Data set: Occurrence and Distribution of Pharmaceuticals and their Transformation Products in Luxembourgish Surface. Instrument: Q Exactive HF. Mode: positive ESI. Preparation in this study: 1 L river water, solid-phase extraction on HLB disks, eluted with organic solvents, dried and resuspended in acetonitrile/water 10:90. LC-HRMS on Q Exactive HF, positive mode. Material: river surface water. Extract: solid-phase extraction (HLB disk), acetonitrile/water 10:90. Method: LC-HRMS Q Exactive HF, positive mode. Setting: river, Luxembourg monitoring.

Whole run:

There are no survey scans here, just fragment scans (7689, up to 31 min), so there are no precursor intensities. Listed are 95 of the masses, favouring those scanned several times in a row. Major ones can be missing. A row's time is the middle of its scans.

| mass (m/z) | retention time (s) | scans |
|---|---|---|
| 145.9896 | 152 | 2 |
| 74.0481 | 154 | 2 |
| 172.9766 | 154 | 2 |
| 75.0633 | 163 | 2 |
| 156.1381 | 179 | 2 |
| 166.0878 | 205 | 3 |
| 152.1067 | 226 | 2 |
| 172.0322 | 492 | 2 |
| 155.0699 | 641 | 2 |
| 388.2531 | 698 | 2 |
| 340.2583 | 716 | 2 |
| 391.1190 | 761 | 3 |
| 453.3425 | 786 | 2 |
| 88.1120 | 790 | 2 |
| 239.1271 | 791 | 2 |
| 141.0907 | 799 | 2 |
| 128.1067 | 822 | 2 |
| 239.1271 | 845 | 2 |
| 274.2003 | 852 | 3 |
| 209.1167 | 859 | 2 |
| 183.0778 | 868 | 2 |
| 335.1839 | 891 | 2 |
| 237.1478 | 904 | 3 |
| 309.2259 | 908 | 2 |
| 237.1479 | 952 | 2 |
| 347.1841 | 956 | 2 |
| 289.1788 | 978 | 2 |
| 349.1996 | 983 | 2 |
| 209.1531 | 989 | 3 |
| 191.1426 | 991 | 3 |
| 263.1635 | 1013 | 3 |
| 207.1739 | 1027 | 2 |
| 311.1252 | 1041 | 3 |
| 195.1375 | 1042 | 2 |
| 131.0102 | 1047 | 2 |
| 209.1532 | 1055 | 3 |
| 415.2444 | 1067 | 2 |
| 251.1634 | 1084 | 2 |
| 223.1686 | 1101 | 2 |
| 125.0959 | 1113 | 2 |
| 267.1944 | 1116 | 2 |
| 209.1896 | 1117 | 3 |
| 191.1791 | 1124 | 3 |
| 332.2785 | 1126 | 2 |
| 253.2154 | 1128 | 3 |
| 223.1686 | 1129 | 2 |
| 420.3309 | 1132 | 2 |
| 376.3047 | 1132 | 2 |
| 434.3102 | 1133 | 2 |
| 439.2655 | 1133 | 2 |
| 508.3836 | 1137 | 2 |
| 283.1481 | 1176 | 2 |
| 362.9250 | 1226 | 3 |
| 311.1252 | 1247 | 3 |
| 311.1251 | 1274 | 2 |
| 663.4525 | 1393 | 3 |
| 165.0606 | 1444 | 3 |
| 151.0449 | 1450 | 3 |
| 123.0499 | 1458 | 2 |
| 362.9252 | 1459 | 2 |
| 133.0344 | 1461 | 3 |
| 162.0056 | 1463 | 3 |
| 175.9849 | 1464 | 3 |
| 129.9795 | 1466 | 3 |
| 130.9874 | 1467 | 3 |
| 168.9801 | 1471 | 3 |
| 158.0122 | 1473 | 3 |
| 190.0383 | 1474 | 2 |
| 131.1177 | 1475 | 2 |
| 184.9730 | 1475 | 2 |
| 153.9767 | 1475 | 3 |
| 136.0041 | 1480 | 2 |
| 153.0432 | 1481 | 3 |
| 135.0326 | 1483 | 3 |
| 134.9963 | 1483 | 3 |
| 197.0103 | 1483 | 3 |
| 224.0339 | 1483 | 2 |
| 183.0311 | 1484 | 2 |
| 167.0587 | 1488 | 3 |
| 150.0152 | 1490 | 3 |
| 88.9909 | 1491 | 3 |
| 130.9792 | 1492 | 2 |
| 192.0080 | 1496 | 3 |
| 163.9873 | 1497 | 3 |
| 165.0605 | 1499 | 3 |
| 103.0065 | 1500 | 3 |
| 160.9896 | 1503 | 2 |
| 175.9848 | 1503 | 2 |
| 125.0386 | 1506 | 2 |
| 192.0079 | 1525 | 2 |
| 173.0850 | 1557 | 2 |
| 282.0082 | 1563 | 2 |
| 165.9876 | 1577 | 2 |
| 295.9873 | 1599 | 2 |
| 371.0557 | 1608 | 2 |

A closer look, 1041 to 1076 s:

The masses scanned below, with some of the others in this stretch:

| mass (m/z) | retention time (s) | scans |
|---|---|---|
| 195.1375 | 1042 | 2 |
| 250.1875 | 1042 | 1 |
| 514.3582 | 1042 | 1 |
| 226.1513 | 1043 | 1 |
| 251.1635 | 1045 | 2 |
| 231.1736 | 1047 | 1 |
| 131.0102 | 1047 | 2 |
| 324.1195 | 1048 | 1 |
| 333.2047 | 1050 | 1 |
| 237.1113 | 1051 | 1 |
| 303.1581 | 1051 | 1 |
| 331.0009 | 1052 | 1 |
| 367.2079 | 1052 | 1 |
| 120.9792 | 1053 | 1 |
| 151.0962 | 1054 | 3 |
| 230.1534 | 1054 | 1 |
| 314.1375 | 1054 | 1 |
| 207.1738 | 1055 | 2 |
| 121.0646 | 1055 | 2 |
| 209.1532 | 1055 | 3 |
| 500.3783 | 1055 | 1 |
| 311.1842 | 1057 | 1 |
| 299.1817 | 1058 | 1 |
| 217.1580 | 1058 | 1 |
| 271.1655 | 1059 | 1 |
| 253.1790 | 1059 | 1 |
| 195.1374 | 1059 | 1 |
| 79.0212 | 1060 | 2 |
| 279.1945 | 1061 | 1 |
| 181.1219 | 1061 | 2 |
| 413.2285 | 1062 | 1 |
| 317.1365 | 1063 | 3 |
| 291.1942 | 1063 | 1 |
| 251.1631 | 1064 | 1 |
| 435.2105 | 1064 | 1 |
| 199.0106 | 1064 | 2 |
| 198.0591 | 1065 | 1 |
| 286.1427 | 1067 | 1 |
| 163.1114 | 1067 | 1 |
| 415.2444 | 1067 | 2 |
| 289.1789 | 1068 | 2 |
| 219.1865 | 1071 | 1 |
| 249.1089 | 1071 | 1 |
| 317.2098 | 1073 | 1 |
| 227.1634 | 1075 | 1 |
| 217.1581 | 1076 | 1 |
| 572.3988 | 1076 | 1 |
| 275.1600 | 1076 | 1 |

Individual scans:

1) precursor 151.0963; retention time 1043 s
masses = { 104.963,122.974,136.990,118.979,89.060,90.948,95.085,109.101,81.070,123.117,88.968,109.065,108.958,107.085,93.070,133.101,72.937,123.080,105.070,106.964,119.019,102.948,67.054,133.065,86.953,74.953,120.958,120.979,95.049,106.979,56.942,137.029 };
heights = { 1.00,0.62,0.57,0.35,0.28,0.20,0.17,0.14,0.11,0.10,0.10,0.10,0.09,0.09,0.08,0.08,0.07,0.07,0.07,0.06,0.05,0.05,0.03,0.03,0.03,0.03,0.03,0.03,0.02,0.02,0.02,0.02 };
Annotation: C6H15O4+; most likely C6H14O4 as [M+H]+. No structure assigned. Much of the strong signal is not assigned to this ion.

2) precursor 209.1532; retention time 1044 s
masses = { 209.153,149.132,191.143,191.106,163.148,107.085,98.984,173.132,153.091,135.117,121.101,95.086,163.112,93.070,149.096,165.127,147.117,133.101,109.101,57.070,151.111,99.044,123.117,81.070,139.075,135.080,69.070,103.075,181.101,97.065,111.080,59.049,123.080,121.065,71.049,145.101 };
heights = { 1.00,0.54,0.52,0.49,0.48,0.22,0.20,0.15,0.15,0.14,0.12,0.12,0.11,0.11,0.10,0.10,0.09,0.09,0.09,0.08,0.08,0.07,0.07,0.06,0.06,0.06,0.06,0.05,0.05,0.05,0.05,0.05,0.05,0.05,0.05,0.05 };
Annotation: C13H21O2+; most likely C13H20O2 as [M+H]+. No structure assigned.

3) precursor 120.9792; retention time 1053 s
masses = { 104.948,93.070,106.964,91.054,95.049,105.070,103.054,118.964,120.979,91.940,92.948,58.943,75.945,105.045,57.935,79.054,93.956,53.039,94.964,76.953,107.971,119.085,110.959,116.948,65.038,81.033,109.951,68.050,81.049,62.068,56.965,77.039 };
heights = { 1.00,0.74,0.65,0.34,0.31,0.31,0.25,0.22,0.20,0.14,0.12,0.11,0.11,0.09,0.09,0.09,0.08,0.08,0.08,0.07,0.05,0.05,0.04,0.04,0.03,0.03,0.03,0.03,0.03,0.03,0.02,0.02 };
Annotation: Likely nickel adduct ion: NiC2H7O2+.

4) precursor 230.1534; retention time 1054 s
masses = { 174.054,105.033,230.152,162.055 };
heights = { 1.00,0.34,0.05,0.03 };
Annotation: Best ion formula, uncertain: C15H20NO+. Another ion of the same compound would help confirm this. Much of the strong signal is not assigned to this ion.

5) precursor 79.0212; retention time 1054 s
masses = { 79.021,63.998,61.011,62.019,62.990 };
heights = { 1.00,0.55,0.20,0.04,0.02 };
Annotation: Best structure, with high confidence: Dimethyl sulfoxide, C[S+](C)[O-] (C2H6OS, [M+H]+).
Chance of each structure for C2H6OS [M+H]+: Dimethyl sulfoxide, C[S+](C)[O-], p=90%; none of these, p=10%

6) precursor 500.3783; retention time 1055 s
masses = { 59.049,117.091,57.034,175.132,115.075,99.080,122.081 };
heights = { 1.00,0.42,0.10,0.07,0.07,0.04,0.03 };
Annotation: [M+NH4]+ of C24H50O9, probably PPG (8), CC(O)COC(C)COC(C)COC(C)COC(C)COC(C)COC(C)COC(C)CO.
Chance of each structure for C24H50O9 [M+NH4]+: PPG (8), CC(O)COC(C)COC(C)COC(C)COC(C)COC(C)COC(C)COC(C)CO, p=72%; CC(O)COC(C)COC(C)COC(C)COCC(C)OCC(C)OCC(C)OCC(C)O, p=6%; none of these, p=22%

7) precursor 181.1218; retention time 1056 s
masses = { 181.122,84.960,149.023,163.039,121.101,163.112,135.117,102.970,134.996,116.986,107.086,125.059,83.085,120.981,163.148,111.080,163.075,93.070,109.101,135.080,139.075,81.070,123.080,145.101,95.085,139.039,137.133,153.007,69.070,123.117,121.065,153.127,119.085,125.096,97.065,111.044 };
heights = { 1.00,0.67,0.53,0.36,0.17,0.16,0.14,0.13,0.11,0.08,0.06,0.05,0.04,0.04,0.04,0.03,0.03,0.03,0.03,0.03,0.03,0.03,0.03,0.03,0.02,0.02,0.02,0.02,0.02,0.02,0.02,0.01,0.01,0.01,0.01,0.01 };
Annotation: C11H17O2+; most likely C11H16O2 as [M+H]+. No structure assigned. Much of the strong signal is not assigned to this ion.

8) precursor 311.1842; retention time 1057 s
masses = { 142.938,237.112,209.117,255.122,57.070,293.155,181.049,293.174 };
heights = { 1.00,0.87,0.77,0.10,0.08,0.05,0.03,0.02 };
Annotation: C17H27O5+; most likely C17H26O5 as [M+H]+. No structure assigned. This scan alone may not settle the call.

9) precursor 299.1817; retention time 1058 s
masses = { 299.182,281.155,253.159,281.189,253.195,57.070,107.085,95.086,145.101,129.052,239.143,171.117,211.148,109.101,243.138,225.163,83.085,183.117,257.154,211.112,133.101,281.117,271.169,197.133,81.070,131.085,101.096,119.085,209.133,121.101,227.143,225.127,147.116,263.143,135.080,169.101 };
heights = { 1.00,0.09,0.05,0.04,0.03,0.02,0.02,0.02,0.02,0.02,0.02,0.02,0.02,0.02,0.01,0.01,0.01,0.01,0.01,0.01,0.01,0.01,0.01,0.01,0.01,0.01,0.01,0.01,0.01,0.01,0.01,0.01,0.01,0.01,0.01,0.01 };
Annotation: Low-mass fragments fit 171.117 C13H15+, 145.101 C11H13+, 107.085 C8H11+, 95.086 C7H11+, 57.070 C4H9+.

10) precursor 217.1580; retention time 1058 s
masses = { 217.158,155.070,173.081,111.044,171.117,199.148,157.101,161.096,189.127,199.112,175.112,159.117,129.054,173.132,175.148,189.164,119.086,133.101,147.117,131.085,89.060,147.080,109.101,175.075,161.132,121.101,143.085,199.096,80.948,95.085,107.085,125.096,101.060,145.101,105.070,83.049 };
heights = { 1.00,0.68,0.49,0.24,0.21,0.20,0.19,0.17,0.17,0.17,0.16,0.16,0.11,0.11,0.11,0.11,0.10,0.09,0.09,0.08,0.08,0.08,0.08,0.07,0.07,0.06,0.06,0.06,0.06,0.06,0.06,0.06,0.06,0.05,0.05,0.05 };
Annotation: Ion formula C15H21O+; adduct and structure open.

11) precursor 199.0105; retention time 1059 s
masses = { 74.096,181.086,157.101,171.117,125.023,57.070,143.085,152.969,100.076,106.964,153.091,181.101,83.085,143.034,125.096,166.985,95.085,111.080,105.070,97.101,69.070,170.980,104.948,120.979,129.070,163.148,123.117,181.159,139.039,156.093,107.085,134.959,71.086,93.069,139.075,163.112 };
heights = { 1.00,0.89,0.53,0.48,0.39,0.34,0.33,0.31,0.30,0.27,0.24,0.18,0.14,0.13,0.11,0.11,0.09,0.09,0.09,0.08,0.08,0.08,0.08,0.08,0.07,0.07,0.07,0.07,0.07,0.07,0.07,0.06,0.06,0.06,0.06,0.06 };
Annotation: Likely nickel adduct ion: NiC4H13O5+. This scan alone may not settle the call.

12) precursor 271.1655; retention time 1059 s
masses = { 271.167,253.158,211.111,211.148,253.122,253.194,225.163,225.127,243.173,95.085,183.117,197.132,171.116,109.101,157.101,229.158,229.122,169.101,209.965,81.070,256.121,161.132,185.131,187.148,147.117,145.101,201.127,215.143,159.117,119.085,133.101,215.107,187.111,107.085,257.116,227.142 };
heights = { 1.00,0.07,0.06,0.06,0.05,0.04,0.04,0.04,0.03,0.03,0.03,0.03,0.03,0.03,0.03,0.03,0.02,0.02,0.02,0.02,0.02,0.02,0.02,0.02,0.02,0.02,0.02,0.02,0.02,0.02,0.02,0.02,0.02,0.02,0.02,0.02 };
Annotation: Ion formula C16H24NaO2+; adduct and structure open. Another ion of the same compound would help confirm this.

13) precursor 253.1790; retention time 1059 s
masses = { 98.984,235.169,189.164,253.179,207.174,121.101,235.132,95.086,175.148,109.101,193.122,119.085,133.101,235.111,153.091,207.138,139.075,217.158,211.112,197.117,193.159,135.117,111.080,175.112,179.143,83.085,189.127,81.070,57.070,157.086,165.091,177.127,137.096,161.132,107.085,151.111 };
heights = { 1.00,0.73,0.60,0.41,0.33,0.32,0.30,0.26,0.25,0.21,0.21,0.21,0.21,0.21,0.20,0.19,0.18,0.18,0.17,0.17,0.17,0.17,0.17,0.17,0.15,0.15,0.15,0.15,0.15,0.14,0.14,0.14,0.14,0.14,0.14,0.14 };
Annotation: C15H25O3+; most likely C15H24O3 as [M+H]+. No structure assigned.

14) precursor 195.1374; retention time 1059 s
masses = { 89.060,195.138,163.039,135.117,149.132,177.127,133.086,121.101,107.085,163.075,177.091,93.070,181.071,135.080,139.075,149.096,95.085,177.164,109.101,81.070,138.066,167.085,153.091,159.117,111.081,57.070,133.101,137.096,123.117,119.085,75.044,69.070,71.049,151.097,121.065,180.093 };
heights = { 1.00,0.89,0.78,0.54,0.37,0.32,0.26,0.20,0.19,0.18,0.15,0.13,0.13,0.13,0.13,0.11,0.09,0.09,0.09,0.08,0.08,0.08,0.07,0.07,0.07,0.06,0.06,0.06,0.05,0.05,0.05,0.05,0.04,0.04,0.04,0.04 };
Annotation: Assigned product ions: 177.127 C12H17O+, 149.132 C11H17+, 135.117 C10H15+. C12H19O2+; most likely C12H18O2 as [M+H]+. No structure assigned.

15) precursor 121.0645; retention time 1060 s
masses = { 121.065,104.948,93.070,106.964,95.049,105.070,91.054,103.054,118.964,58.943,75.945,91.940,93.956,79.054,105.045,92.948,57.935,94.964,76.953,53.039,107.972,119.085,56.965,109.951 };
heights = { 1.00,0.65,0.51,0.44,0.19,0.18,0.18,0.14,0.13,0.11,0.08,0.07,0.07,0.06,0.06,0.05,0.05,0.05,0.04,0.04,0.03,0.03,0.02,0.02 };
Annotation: Fragments: 95.049 C6H7O+, 93.070 C7H9+, 91.054 C7H7+. Ion formula C8H9O+; adduct and structure open.

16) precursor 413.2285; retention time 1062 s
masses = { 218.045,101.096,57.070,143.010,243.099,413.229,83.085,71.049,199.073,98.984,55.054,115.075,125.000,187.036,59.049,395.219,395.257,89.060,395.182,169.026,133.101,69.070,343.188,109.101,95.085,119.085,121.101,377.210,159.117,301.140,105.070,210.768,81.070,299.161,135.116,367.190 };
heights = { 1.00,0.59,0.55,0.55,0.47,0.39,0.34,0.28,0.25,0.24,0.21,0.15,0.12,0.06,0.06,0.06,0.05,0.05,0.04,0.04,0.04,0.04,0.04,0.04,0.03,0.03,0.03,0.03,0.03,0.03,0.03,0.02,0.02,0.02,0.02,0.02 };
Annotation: C18H38O8P+; most likely C18H37O8P as [M+H]+. No structure assigned.
Chance of each structure for C18H37O8P [M+H]+: bis(2-butoxyethyl) 2-(4-oxobutoxy)ethyl phosphate, CCCCOCCOP(=O)(OCCOCCCC)OCCOCCCC=O, p=11%; CCCCOCCOP(=O)(OCCOCCCC)OCCOCCC(C)=O (in silico), p=8%; none of these, p=81%

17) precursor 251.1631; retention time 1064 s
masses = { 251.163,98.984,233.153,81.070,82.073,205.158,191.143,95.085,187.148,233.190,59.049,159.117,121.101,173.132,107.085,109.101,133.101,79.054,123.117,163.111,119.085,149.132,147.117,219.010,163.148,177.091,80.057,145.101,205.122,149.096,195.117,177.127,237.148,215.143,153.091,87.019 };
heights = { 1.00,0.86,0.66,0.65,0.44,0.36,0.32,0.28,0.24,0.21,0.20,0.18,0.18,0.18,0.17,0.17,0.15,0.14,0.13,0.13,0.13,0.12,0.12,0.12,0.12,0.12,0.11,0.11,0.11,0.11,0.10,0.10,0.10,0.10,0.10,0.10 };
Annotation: C15H23O3+; most likely C15H22O3 as [M+H]+. No structure assigned.

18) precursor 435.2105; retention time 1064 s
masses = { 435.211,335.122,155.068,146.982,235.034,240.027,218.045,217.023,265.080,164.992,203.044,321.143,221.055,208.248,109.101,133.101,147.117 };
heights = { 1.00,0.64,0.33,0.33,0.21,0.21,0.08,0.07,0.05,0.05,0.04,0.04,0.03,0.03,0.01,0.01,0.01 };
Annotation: Comes out with scan 16, and the two masses fit one molecule, C18H37O8P, as [M+H]+ there and [M+Na]+ here. The ion is then C18H37NaO8P+.

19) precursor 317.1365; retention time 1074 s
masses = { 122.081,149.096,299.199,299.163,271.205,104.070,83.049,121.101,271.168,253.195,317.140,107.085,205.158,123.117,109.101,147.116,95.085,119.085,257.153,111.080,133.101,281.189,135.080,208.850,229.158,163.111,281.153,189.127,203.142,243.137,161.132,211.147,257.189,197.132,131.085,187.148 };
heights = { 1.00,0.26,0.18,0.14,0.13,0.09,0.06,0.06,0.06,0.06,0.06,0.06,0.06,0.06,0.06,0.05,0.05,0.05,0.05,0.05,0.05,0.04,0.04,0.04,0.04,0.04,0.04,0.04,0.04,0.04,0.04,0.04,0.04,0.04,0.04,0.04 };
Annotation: Low-mass fragments fit 149.096 C10H13O+, 122.081 C4H12NO3+, 121.101 C9H13+, 104.070 C4H10NO2+, 83.049 C5H7O+.

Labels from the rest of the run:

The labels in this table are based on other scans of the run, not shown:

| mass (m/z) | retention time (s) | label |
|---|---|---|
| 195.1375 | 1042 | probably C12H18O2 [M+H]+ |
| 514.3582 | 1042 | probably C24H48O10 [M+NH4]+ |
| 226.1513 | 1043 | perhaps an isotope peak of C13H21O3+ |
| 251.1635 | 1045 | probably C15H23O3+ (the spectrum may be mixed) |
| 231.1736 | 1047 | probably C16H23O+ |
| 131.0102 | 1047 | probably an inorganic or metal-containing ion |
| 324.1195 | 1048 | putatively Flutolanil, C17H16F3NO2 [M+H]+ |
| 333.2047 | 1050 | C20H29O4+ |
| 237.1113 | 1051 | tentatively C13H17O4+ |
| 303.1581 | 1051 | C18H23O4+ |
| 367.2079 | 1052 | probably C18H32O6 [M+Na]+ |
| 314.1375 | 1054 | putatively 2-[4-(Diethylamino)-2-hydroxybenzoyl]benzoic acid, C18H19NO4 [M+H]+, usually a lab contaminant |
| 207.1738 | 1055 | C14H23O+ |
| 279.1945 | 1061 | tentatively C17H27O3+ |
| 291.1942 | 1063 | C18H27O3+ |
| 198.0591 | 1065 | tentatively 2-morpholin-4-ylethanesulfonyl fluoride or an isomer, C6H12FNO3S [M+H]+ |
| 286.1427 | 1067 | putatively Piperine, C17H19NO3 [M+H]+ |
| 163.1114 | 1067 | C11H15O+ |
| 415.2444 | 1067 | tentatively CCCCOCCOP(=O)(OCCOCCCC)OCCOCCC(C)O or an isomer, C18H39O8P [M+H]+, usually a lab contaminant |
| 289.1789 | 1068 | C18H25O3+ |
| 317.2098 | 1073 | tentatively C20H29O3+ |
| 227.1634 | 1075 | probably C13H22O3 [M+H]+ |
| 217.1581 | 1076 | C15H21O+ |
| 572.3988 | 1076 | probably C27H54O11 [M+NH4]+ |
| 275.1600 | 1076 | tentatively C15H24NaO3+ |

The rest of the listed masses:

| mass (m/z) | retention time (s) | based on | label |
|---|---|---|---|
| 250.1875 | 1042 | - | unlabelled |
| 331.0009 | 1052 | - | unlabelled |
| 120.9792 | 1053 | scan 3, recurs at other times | probably a nickel adduct ion (perhaps background, or a peak's tail) |
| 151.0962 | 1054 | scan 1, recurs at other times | probably C6H14O4 [M+H]+ (the spectrum may be mixed) (perhaps background, or a peak's tail) |
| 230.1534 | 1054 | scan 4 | tentatively C15H20NO+ (the spectrum may be mixed) |
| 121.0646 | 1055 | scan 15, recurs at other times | probably C8H9O+ (perhaps background, or a peak's tail) |
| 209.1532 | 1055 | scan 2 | probably C13H20O2 [M+H]+ |
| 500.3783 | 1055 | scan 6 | likely PPG (8), C24H50O9 [M+NH4]+, usually a lab contaminant |
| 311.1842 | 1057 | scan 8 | probably C17H26O5 [M+H]+ |
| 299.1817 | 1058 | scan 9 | unlabelled |
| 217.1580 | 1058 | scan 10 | C15H21O+ |
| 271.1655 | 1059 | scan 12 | probably C16H24NaO2+ |
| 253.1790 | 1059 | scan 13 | probably C15H24O3 [M+H]+ |
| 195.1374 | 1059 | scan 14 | probably C12H18O2 [M+H]+ |
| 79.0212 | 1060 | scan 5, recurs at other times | Dimethyl sulfoxide, C2H6OS [M+H]+, usually a lab contaminant (perhaps background, or a peak's tail) |
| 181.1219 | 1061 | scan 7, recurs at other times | probably C11H16O2 [M+H]+ (the spectrum may be mixed) (perhaps background, or a peak's tail) |
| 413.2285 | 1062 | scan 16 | probably C18H37O8P [M+H]+ |
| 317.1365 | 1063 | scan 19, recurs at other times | unlabelled (perhaps background, or a peak's tail) |
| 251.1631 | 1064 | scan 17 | probably C15H22O3 [M+H]+ |
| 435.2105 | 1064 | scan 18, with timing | probably [M+Na]+ of the molecule that gives 413.2285 (C18H37O8P) |
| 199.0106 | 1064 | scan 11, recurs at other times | probably a nickel adduct ion (perhaps background, or a peak's tail) |
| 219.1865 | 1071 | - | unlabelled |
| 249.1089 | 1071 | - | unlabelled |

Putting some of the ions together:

- At 1062 s, 2 masses probably come from one molecule, C18H37O8P: 413.2285 [M+H]+ and 435.2105 [M+Na]+.